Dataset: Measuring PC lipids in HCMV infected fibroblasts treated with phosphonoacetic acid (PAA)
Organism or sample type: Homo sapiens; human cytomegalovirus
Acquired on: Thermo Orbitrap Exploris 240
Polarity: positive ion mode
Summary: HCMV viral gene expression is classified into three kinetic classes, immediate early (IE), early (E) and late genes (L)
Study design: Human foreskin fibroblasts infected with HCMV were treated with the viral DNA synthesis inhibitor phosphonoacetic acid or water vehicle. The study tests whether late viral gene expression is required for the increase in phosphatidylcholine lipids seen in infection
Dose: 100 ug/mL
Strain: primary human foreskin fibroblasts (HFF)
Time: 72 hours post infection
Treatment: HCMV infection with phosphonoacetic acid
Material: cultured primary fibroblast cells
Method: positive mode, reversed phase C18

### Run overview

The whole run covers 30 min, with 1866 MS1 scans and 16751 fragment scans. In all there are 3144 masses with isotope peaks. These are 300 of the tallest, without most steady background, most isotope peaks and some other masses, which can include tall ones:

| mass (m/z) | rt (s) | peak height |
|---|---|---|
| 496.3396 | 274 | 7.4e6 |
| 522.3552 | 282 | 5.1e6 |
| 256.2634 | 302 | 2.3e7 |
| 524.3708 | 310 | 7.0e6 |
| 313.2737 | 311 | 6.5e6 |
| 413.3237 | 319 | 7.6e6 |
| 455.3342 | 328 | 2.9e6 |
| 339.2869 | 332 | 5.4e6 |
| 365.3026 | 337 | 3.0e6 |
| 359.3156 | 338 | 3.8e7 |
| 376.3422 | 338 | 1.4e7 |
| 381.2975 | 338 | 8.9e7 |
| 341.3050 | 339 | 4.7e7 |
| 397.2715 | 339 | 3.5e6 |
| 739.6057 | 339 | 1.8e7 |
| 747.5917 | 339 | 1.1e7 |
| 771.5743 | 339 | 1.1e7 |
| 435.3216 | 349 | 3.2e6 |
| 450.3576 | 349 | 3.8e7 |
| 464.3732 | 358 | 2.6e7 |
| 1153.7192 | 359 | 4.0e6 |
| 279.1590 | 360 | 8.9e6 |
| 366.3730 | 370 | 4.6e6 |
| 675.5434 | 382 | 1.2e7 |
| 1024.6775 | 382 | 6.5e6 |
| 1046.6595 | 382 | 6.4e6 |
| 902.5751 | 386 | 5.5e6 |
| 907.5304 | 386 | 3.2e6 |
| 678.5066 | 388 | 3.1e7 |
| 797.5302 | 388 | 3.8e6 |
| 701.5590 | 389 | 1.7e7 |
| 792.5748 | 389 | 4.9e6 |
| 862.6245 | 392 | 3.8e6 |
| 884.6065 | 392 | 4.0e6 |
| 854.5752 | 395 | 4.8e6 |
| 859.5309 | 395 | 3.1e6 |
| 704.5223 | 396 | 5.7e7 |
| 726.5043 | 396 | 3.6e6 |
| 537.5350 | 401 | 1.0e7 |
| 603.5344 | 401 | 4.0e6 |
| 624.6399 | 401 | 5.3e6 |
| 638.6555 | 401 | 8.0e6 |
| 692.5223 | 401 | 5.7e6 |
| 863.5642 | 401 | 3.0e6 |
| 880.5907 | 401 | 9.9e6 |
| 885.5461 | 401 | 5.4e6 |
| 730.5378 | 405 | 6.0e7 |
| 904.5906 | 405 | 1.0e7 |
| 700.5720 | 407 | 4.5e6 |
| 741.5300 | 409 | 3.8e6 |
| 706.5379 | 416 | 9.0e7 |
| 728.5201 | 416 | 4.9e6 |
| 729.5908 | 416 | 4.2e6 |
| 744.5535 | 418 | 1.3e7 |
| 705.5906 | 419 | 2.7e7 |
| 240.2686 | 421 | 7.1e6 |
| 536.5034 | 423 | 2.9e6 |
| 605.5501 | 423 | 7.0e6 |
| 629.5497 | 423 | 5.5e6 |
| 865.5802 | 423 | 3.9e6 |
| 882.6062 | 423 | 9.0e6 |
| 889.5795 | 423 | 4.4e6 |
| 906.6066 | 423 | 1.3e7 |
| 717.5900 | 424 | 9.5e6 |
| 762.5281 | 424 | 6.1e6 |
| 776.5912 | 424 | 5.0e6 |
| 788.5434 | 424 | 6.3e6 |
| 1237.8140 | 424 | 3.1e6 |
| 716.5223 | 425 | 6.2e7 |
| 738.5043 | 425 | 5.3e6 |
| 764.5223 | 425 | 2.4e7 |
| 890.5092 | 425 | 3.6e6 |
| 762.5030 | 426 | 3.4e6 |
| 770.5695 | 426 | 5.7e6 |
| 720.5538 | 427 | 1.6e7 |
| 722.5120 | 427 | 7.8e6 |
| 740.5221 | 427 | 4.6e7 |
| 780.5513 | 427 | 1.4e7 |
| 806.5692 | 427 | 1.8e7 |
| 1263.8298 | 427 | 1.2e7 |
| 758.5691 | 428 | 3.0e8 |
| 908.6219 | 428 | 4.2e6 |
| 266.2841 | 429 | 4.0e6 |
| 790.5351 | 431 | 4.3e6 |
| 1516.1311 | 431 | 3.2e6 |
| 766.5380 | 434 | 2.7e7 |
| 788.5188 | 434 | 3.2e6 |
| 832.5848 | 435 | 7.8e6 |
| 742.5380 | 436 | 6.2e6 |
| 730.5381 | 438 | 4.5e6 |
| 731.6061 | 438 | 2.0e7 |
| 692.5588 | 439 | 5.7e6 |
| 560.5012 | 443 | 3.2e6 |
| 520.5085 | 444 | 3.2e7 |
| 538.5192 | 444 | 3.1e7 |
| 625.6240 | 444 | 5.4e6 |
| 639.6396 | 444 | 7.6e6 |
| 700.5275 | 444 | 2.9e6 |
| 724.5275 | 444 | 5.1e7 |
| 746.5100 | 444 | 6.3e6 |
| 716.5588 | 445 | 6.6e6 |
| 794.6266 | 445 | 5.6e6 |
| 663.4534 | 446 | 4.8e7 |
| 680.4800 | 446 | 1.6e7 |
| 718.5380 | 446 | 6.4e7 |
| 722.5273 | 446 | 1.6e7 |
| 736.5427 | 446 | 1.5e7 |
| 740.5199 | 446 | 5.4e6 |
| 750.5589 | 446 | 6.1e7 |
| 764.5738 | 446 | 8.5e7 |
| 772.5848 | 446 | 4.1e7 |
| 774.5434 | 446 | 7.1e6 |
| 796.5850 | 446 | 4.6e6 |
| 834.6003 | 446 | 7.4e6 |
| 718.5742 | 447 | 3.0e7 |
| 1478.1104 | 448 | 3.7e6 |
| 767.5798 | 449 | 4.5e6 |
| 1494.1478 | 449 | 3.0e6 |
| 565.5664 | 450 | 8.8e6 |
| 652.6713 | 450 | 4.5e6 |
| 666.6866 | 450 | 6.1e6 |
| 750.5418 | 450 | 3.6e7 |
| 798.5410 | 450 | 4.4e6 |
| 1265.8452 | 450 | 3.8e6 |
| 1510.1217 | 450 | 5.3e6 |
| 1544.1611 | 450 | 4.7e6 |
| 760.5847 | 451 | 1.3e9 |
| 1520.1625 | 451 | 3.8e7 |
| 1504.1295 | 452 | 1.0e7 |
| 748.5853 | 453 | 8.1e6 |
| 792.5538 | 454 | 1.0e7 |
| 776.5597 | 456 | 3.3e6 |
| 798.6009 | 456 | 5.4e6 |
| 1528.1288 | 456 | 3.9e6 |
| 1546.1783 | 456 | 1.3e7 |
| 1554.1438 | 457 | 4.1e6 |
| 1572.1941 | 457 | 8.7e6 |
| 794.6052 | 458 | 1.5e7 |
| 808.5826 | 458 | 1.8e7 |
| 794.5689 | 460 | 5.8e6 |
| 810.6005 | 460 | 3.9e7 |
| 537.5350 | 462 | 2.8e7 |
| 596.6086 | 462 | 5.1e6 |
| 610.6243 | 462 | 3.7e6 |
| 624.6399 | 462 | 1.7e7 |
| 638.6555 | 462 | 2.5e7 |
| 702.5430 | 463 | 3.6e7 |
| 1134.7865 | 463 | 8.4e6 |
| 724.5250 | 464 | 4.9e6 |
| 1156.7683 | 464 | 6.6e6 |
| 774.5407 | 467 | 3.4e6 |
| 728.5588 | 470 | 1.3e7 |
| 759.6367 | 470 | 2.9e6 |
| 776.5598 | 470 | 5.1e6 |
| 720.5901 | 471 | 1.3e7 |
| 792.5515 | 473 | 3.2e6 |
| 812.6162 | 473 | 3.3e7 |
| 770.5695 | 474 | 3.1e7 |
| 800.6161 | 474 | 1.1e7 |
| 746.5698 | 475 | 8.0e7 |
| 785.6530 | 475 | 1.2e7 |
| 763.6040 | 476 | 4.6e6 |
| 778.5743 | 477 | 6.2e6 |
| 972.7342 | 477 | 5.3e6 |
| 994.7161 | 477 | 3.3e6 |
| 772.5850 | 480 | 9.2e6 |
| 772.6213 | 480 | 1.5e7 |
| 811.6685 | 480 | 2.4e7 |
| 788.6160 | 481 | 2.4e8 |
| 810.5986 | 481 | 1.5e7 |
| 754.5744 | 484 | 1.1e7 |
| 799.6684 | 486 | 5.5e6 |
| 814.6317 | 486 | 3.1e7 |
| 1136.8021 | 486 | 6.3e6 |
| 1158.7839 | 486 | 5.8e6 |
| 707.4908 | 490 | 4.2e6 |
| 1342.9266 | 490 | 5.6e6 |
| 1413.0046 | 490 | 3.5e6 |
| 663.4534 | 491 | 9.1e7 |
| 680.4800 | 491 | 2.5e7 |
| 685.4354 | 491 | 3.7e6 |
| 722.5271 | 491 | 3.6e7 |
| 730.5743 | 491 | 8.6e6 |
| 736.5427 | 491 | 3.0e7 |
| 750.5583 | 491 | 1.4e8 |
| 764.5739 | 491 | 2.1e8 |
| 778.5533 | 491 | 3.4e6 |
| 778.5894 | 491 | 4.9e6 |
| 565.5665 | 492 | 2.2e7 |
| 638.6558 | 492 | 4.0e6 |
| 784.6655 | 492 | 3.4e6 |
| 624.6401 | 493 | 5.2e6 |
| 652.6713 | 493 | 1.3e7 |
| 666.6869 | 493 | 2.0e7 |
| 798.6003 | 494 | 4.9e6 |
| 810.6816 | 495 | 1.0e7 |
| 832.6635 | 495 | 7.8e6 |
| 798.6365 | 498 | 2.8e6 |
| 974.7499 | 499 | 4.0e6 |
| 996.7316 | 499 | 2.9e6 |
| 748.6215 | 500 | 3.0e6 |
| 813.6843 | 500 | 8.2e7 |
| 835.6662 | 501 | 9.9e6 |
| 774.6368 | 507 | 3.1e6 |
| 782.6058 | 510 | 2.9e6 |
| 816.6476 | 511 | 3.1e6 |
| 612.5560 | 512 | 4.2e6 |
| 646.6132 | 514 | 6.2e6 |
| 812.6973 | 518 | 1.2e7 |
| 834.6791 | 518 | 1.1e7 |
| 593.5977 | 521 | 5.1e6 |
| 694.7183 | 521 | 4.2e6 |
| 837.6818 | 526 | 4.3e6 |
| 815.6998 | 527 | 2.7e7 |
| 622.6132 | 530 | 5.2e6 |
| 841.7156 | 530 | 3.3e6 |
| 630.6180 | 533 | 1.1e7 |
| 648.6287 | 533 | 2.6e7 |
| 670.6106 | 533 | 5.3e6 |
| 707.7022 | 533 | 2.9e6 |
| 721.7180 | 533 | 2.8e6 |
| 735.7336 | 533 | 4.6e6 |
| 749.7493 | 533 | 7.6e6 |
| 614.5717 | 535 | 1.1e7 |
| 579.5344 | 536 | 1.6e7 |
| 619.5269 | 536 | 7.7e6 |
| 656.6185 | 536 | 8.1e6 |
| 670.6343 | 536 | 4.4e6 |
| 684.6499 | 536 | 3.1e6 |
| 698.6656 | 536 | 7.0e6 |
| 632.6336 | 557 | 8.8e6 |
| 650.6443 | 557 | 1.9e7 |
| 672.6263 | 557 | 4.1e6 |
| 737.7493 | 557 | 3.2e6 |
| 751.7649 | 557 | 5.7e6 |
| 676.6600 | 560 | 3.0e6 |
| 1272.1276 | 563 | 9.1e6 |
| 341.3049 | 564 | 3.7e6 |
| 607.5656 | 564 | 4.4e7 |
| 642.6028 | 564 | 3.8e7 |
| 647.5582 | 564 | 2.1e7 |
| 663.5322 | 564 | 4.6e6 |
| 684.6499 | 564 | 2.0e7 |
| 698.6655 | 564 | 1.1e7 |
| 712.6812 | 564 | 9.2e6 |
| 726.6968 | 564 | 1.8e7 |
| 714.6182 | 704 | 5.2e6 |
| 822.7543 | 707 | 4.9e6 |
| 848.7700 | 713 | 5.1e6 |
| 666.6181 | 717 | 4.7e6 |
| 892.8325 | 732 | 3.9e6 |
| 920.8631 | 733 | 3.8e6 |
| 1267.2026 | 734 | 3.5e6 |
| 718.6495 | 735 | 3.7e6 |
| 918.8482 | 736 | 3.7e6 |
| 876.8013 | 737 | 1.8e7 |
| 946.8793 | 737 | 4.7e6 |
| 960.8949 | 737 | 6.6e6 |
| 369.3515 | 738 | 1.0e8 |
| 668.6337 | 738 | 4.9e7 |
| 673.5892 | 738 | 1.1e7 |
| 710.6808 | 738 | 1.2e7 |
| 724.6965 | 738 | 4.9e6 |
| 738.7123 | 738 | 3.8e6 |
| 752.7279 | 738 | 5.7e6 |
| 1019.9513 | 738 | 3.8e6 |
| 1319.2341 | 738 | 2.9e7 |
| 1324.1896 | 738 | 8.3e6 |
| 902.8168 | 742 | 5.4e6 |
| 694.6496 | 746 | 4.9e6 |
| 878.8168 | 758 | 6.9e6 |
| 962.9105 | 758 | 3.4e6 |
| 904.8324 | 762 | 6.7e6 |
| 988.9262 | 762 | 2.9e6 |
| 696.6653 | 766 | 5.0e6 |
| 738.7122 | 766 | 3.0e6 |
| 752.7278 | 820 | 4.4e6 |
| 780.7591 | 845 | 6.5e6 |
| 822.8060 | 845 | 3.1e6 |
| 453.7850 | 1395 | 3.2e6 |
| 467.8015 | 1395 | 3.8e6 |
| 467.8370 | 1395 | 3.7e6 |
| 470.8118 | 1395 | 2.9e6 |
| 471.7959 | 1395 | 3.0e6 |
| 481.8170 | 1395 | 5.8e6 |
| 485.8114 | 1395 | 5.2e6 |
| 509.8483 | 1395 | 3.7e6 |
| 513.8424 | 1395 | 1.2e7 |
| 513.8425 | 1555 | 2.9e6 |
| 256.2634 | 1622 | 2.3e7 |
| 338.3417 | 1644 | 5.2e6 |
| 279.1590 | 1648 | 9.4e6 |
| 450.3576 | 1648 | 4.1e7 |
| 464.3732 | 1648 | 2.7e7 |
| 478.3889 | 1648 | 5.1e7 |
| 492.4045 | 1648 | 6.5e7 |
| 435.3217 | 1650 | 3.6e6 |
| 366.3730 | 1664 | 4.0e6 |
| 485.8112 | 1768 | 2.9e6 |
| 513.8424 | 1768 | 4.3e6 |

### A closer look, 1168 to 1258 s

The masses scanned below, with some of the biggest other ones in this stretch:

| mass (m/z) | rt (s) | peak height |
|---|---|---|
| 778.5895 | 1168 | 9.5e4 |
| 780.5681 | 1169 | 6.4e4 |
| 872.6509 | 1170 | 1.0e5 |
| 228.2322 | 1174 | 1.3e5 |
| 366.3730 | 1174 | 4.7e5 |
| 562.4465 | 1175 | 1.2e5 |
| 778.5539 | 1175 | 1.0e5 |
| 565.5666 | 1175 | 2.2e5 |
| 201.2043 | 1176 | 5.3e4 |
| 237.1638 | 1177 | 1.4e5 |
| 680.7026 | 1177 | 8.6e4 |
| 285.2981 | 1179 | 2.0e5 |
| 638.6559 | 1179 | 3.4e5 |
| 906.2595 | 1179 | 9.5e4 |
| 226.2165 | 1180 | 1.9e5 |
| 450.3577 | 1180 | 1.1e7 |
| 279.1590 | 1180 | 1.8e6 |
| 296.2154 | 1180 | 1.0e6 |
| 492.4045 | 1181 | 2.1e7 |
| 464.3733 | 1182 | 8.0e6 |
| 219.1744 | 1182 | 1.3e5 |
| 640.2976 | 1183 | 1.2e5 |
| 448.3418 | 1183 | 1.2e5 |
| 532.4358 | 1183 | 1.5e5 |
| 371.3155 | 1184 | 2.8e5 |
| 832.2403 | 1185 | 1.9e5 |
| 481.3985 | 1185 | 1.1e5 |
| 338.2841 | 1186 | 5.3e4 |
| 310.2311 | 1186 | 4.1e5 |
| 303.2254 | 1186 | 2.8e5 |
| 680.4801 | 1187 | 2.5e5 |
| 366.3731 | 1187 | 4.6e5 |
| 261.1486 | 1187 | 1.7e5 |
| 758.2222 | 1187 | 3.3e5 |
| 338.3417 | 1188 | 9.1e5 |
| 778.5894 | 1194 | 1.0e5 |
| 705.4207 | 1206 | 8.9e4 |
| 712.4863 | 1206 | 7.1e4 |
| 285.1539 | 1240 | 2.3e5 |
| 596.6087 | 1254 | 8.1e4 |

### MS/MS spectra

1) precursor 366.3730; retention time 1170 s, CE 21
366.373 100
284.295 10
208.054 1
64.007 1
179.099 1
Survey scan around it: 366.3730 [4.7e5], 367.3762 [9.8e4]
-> Ion formula C24H48NO+; adduct and structure open. Estimated probability 0.94.
Peaks: 284.295 = C18H38NO+; 366.373 = C24H48NO+ precursor
Possible structures for C24H47NO [M+H]+ (probability): N-cyclohexyloctadecanamide, CCCCCCCCCCCCCCCCCC(=O)NC1CCCCC1, p=14%; not listed, p=86%

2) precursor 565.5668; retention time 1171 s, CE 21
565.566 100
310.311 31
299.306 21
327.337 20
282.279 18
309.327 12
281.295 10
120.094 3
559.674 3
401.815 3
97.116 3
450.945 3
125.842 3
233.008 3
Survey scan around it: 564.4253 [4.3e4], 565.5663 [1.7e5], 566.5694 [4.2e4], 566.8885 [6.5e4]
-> [M+H]+ of C36H72N2O2; probably N-[2-(hexadecanoylamino)ethyl]octadecanamide, CCCCCCCCCCCCCCCCCC(=O)NCCNC(=O)CCCCCCCCCCCCCCC or a near isomer. Estimated probability 0.71.
Peaks: 120.094 = C9H12+•; 281.295 = C18H37N2+; 282.279 = C18H36NO+; 299.306 = C18H39N2O+; 309.327 = C20H41N2+; 310.311 = C20H40NO+; 327.337 = C20H43N2O+; 565.566 = C36H73N2O2+ precursor

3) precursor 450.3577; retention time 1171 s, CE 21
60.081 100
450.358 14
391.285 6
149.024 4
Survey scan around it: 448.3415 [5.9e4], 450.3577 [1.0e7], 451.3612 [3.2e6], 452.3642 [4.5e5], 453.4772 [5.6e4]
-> Ion formula C27H48NO4+; adduct and structure open. Estimated probability 0.97.
Peaks: 60.081 = C3H10N+; 391.285 = C24H39O4+; 450.358 = C27H48NO4+ precursor

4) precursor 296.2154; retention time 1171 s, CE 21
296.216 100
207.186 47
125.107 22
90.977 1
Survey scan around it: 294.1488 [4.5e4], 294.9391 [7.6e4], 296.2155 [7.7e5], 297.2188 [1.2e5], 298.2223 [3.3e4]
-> Formula candidates: C16H30N3S+, score 0.78. Assuming C16H30N3S+: assigned ions: 207.186 C13H23N2+, 125.107 C7H13N2+. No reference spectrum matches.

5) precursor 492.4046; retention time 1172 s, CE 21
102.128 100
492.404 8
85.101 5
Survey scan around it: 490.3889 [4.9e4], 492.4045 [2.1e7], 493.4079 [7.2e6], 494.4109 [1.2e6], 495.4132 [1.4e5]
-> Ion formula probably C30H54NO4+. Estimated probability 0.78.
Peaks: 85.101 = C6H13+; 102.128 = C6H16N+; 492.404 = C30H54NO4+ precursor

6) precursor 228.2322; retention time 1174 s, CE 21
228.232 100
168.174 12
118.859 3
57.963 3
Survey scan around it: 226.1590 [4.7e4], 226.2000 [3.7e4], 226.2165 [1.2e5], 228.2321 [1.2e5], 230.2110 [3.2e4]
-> Ion formula C14H30NO+; adduct and structure open. Estimated probability 0.97.
Peaks: 168.174 = C11H22N+; 228.232 = C14H30NO+ precursor

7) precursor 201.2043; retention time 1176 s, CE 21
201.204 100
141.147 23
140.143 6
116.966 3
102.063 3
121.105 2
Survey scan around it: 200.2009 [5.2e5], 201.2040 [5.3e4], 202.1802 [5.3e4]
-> Ion formula C12H26NO+; adduct and structure open. The selected precursor is its M+1 isotope peak.

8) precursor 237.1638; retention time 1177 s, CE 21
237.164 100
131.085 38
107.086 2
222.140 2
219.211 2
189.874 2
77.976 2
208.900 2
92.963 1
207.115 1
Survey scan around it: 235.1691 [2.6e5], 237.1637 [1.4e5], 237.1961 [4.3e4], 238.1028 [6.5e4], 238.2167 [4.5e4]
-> Ion formula C18H21+; adduct and structure open. Estimated probability 0.99.
Peaks: 107.086 = C8H11+; 131.085 = C10H11+; 237.164 = C18H21+ precursor
Possible structures (probability): 1,1-bis(3,5-dimethylphenyl)ethanol, Cc1cc(C)cc(C(C)(O)c2cc(C)cc(C)c2)c1 as [M+H-H2O]+, p=8%; 4-[1-(3,4-dimethylphenyl)ethenyl]-1,2-dimethylbenzene, C=C(c1ccc(C)c(C)c1)c1ccc(C)c(C)c1 as [M+H]+, p=5%; 1-[1-(3,5-dimethylphenyl)ethenyl]-3,5-dimethylbenzene, C=C(c1cc(C)cc(C)c1)c1cc(C)cc(C)c1 as [M+H]+, p=4%; 1,1-bis(2,5-dimethylphenyl)ethanol, Cc1ccc(C)c(C(C)(O)c2cc(C)ccc2C)c1 as [M+H-H2O]+, p=3%; not listed, p=80%

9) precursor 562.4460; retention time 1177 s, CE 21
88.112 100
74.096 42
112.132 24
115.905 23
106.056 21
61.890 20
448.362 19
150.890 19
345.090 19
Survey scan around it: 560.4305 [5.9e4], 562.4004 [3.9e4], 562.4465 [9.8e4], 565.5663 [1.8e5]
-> Formula candidates: C34H60NO5+, score 0.13. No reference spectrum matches.

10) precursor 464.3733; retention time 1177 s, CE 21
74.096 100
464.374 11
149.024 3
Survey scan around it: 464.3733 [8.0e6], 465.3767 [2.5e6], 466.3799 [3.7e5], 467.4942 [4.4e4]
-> Ion formula probably C28H50NO4+. Estimated probability 0.78.
Peaks: 74.096 = C4H12N+; 464.374 = C28H50NO4+ precursor

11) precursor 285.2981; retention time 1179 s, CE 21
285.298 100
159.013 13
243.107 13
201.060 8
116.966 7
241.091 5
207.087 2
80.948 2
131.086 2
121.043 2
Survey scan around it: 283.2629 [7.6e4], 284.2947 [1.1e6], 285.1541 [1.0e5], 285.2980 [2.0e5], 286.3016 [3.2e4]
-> Ion formula probably C18H38NO+. The selected precursor is its M+1 isotope peak.

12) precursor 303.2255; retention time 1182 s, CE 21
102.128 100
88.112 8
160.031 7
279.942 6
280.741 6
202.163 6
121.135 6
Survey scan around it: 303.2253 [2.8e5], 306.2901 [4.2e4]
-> No formula scored well. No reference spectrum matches.

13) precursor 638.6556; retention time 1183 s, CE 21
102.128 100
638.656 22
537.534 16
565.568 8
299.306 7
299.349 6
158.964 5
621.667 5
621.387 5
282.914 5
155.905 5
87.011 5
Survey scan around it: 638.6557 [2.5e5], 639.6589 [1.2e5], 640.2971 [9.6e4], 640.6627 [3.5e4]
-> Formula candidates: C40H84N3O2+, score 0.53. Assuming C40H84N3O2+: fragments: 565.568 C36H73N2O2+, 537.534 C34H69N2O2+, 299.306 C18H39N2O+, 102.128 C6H16N+. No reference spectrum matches.

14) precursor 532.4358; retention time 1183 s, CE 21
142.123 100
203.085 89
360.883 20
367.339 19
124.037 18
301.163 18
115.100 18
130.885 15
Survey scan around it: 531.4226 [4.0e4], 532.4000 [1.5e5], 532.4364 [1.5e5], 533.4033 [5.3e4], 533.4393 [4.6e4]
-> Formula candidates: C33H58NO4+, score 0.83. Assuming C33H58NO4+: assigned product ions: 203.085 C16H11+, 142.123 C8H16NO+. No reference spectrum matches. The spectrum may be mixed.

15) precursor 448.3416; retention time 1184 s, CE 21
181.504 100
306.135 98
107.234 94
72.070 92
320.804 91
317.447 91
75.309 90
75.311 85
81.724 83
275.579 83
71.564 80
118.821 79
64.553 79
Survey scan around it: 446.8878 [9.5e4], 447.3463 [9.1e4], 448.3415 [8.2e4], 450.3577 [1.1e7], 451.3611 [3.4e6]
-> Ion formula probably C27H46NO4+. Some main peaks are unassigned, so the spectrum may be mixed.

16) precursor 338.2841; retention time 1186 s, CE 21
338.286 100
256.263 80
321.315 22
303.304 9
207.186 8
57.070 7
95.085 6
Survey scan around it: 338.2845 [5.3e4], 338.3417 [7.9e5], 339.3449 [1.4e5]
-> No formula scored well. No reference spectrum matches. The spectrum may be mixed.

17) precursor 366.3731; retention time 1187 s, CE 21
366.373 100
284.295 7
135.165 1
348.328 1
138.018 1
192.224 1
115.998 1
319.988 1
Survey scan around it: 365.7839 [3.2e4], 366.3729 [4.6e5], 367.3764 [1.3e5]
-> Ion formula probably C24H48NO+. Estimated probability 0.74.
Peaks: 284.295 = C18H38NO+; 366.373 = C24H48NO+ precursor

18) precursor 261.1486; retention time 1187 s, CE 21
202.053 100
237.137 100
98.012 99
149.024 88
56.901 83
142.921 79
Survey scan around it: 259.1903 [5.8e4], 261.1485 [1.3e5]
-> Ion formula C16H21O3+; adduct and structure open. Another ion of the same compound would help confirm this. Some main peaks are unassigned, so the spectrum may be mixed.

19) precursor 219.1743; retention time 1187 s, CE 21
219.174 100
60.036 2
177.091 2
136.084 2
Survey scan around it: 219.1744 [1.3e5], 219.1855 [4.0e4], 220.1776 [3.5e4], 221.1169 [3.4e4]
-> Ion formula probably C15H23O+.

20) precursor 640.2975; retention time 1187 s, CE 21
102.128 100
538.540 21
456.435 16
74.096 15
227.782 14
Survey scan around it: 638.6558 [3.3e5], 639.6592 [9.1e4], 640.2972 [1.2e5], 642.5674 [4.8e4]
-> No formula scored well. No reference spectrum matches.

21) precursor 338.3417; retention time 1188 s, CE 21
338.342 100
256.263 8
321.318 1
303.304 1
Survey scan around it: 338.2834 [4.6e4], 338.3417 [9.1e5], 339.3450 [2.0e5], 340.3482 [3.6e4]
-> C22H44NO+; most likely C22H43NO as [M+H]+. No structure assigned. Estimated probability 0.89.
Peaks: 256.263 = C16H34NO+; 303.304 = C22H39+; 338.342 = C22H44NO+ precursor

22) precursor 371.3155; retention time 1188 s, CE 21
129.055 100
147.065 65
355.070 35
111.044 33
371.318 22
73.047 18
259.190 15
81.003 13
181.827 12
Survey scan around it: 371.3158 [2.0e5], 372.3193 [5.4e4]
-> [M+H]+ of C22H42O4, probably Di(2-ethylhexyl) adipate, CCCCC(CC)COC(=O)CCCCC(=O)OCC(CC)CCCC. Estimated probability 0.89.
Peaks: 111.044 = C6H7O2+; 129.055 = C6H9O3+; 147.065 = C6H11O4+; 259.190 = C14H27O4+; 371.318 = C22H43O4+ precursor
Possible structures for C22H42O4 [M+H]+ (probability): Di(2-ethylhexyl) adipate, CCCCC(CC)COC(=O)CCCCC(=O)OCC(CC)CCCC, p=89%; Dioctyl adipate, CCCCCCCCOC(=O)CCCCC(=O)OCCCCCCCC, p=3%; not listed, p=8%

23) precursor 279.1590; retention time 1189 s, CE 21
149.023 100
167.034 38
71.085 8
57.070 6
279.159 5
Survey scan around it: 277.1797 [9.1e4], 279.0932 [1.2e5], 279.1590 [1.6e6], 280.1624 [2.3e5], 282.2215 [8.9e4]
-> Tentatively MEHP, CCCCC(CC)COC(=O)c1ccccc1C(=O)O (C16H22O4, [M+H]+). Estimated probability 0.67. Likely class: Benzene and substituted derivatives.
Peaks: 57.070 = C4H9+; 71.085 = C5H11+; 149.023 = C8H5O3+; 167.034 = C8H7O4+; 279.159 = C16H23O4+ precursor
Possible structures for C16H22O4 [M+H]+ (probability): MEHP, CCCCC(CC)COC(=O)c1ccccc1C(=O)O, p=67%; Octyl hydrogen phthalate, CCCCCCCCOC(=O)c1ccccc1C(=O)O, p=4%; not listed, p=29%

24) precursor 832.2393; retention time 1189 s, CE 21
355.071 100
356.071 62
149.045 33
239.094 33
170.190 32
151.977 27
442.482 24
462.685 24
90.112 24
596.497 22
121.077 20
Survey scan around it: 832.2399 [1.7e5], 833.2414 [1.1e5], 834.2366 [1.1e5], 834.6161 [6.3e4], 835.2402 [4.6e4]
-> Reads as siloxane background ion. A better scan would help confirm this. Estimated probability 0.93.

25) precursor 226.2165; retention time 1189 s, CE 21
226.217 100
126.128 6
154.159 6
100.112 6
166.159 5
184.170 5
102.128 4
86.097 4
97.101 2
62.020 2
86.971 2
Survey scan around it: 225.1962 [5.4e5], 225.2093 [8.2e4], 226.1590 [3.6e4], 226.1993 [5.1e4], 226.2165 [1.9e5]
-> Ion formula probably C14H28NO+. Estimated probability 0.84.
Peaks: 86.097 = C5H12N+; 97.101 = C7H13+; 100.112 = C6H14N+; 102.128 = C6H16N+; 126.128 = C8H16N+; 154.159 = C10H20N+; 166.159 = C11H20N+; 184.170 = C11H22NO+; 226.217 = C14H28NO+ precursor

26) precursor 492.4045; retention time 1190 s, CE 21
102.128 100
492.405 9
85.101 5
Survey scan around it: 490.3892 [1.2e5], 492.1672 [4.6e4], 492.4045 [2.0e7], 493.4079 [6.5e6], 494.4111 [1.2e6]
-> Tentatively CCCCCCNC(=O)CCC(C)C1CCC2C3C(O)CC4CC(O)CCC4(C)C3CC(O)C12C (C30H53NO4, [M+H]+). Estimated probability 0.51.
Peaks: 85.101 = C6H13+; 102.128 = C6H16N+; 492.405 = C30H54NO4+ precursor
Possible structures for C30H53NO4 [M+H]+ (probability): CCCCCCNC(=O)CCC(C)C1CCC2C3C(O)CC4CC(O)CCC4(C)C3CC(O)C12C, p=51%; CCCCCCNC(=O)CCC(C)C1CCC2C3C(O)C(O)C4CC(O)CCC4(C)C3CCC12C (in silico), p=4%; not listed, p=45%

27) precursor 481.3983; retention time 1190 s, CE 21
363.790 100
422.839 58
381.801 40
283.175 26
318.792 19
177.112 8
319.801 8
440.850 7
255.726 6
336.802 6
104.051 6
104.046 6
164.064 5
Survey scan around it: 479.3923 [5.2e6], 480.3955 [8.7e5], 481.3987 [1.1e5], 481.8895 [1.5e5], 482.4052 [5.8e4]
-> Ion formula probably C28H53N2O4+. Another ion of the same compound would help confirm this. Some main peaks are unassigned, so the spectrum may be mixed. The spectrum may be mixed.

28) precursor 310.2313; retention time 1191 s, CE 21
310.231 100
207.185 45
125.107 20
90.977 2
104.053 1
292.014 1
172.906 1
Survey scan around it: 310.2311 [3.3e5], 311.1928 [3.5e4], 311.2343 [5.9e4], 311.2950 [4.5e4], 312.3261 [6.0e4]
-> Ion formula probably C17H32N3S+. Estimated probability 0.56.
Peaks: 125.107 = C7H13N2+; 207.185 = C13H23N2+; 310.231 = C17H32N3S+ precursor
Possible structures for C17H31N3S [M+H]+ (probability): N,N'-dicyclohexylthiomorpholine-4-carboximidamide, C1CCC(N=C(NC2CCCCC2)N2CCSCC2)CC1, p=46%; not listed, p=54%

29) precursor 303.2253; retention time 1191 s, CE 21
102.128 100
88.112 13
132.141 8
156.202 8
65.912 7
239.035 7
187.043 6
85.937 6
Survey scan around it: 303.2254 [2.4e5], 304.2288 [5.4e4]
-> No formula scored well. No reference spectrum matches.

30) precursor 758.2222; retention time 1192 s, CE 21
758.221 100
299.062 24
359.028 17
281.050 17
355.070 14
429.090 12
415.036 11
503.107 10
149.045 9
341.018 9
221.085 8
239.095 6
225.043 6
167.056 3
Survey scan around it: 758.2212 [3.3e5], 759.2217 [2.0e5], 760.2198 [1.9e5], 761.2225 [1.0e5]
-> No formula scored well. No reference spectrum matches.

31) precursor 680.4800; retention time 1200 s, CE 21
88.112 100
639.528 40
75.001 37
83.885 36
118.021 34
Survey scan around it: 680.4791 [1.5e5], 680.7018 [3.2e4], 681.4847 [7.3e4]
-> Ion formula C42H67NO4P+; adduct and structure open. Another ion of the same compound would help confirm this.

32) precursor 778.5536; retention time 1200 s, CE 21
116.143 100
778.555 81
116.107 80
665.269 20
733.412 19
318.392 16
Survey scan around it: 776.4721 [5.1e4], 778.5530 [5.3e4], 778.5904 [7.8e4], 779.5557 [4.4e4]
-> No formula scored well. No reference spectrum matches. The spectrum may be mixed.

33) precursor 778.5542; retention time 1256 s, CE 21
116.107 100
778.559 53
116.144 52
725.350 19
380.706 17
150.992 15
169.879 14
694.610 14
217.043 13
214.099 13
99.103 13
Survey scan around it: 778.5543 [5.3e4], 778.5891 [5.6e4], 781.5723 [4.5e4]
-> No formula scored well. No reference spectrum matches. The spectrum may be mixed.

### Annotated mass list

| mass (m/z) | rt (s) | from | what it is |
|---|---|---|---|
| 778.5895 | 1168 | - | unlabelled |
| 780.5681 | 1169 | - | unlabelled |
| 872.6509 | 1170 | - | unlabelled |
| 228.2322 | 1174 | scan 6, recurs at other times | C14H30NO+ (perhaps background, or a peak's tail) |
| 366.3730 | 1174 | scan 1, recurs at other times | C24H48NO+ (perhaps background, or a peak's tail) |
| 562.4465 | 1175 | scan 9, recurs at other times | unlabelled (perhaps background, or a peak's tail) |
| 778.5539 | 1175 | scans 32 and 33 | unlabelled |
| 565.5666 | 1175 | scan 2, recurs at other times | likely N-[2-(hexadecanoylamino)ethyl]octadecanamide or an isomer, C36H72N2O2 [M+H]+, usually a lab contaminant (perhaps background, or a peak's tail) |
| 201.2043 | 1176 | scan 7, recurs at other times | perhaps an isotope peak of C12H26NO+ (perhaps background, or a peak's tail) |
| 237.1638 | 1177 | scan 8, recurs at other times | C18H21+ (perhaps background, or a peak's tail) |
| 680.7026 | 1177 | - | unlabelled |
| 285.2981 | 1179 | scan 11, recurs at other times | perhaps an isotope peak of C18H38NO+ (perhaps background, or a peak's tail) |
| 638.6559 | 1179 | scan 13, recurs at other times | unlabelled (perhaps background, or a peak's tail) |
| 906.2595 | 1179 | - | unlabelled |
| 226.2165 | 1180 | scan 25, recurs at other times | tentatively C14H28NO+ (perhaps background, or a peak's tail) |
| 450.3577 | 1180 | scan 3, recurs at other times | C27H48NO4+ (perhaps background, or a peak's tail) |
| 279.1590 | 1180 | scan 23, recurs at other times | tentatively MEHP, C16H22O4 [M+H]+, usually a lab contaminant (perhaps background, or a peak's tail) |
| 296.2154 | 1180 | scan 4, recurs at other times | unlabelled (perhaps background, or a peak's tail) |
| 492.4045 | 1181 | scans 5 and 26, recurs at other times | tentatively CCCCCCNC(=O)CCC(C)C1CCC2C3C(O)CC4CC(O)CCC4(C)C3CC(O)C12C, C30H53NO4 [M+H]+ (perhaps background, or a peak's tail) |
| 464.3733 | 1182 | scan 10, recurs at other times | tentatively C28H50NO4+ (perhaps background, or a peak's tail) |
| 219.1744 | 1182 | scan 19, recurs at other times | tentatively C15H23O+ (perhaps background, or a peak's tail) |
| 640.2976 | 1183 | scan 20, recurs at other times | unlabelled (perhaps background, or a peak's tail) |
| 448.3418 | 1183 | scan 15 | tentatively C27H46NO4+ (the spectrum may be mixed) |
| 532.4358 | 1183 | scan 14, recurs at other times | unlabelled (perhaps background, or a peak's tail) |
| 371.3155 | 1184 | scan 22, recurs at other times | likely Di(2-ethylhexyl) adipate, C22H42O4 [M+H]+, usually a lab contaminant (perhaps background, or a peak's tail) |
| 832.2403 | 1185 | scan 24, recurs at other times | probably a siloxane background ion (perhaps background, or a peak's tail) |
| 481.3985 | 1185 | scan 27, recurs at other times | tentatively C28H53N2O4+ (the spectrum may be mixed) (perhaps background, or a peak's tail) |
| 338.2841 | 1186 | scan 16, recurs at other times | unlabelled (perhaps background, or a peak's tail) |
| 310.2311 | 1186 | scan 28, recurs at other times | tentatively C17H32N3S+ (perhaps background, or a peak's tail) |
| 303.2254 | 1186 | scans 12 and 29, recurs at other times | unlabelled (perhaps background, or a peak's tail) |
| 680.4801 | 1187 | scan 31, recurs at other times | probably C42H67NO4P+ (perhaps background, or a peak's tail) |
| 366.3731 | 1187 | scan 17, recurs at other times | tentatively C24H48NO+ (perhaps background, or a peak's tail) |
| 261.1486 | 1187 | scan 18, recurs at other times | probably C16H21O3+ (the spectrum may be mixed) (perhaps background, or a peak's tail) |
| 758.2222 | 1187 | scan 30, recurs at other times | unlabelled (perhaps background, or a peak's tail) |
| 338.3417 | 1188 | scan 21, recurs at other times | probably C22H43NO [M+H]+ (perhaps background, or a peak's tail) |
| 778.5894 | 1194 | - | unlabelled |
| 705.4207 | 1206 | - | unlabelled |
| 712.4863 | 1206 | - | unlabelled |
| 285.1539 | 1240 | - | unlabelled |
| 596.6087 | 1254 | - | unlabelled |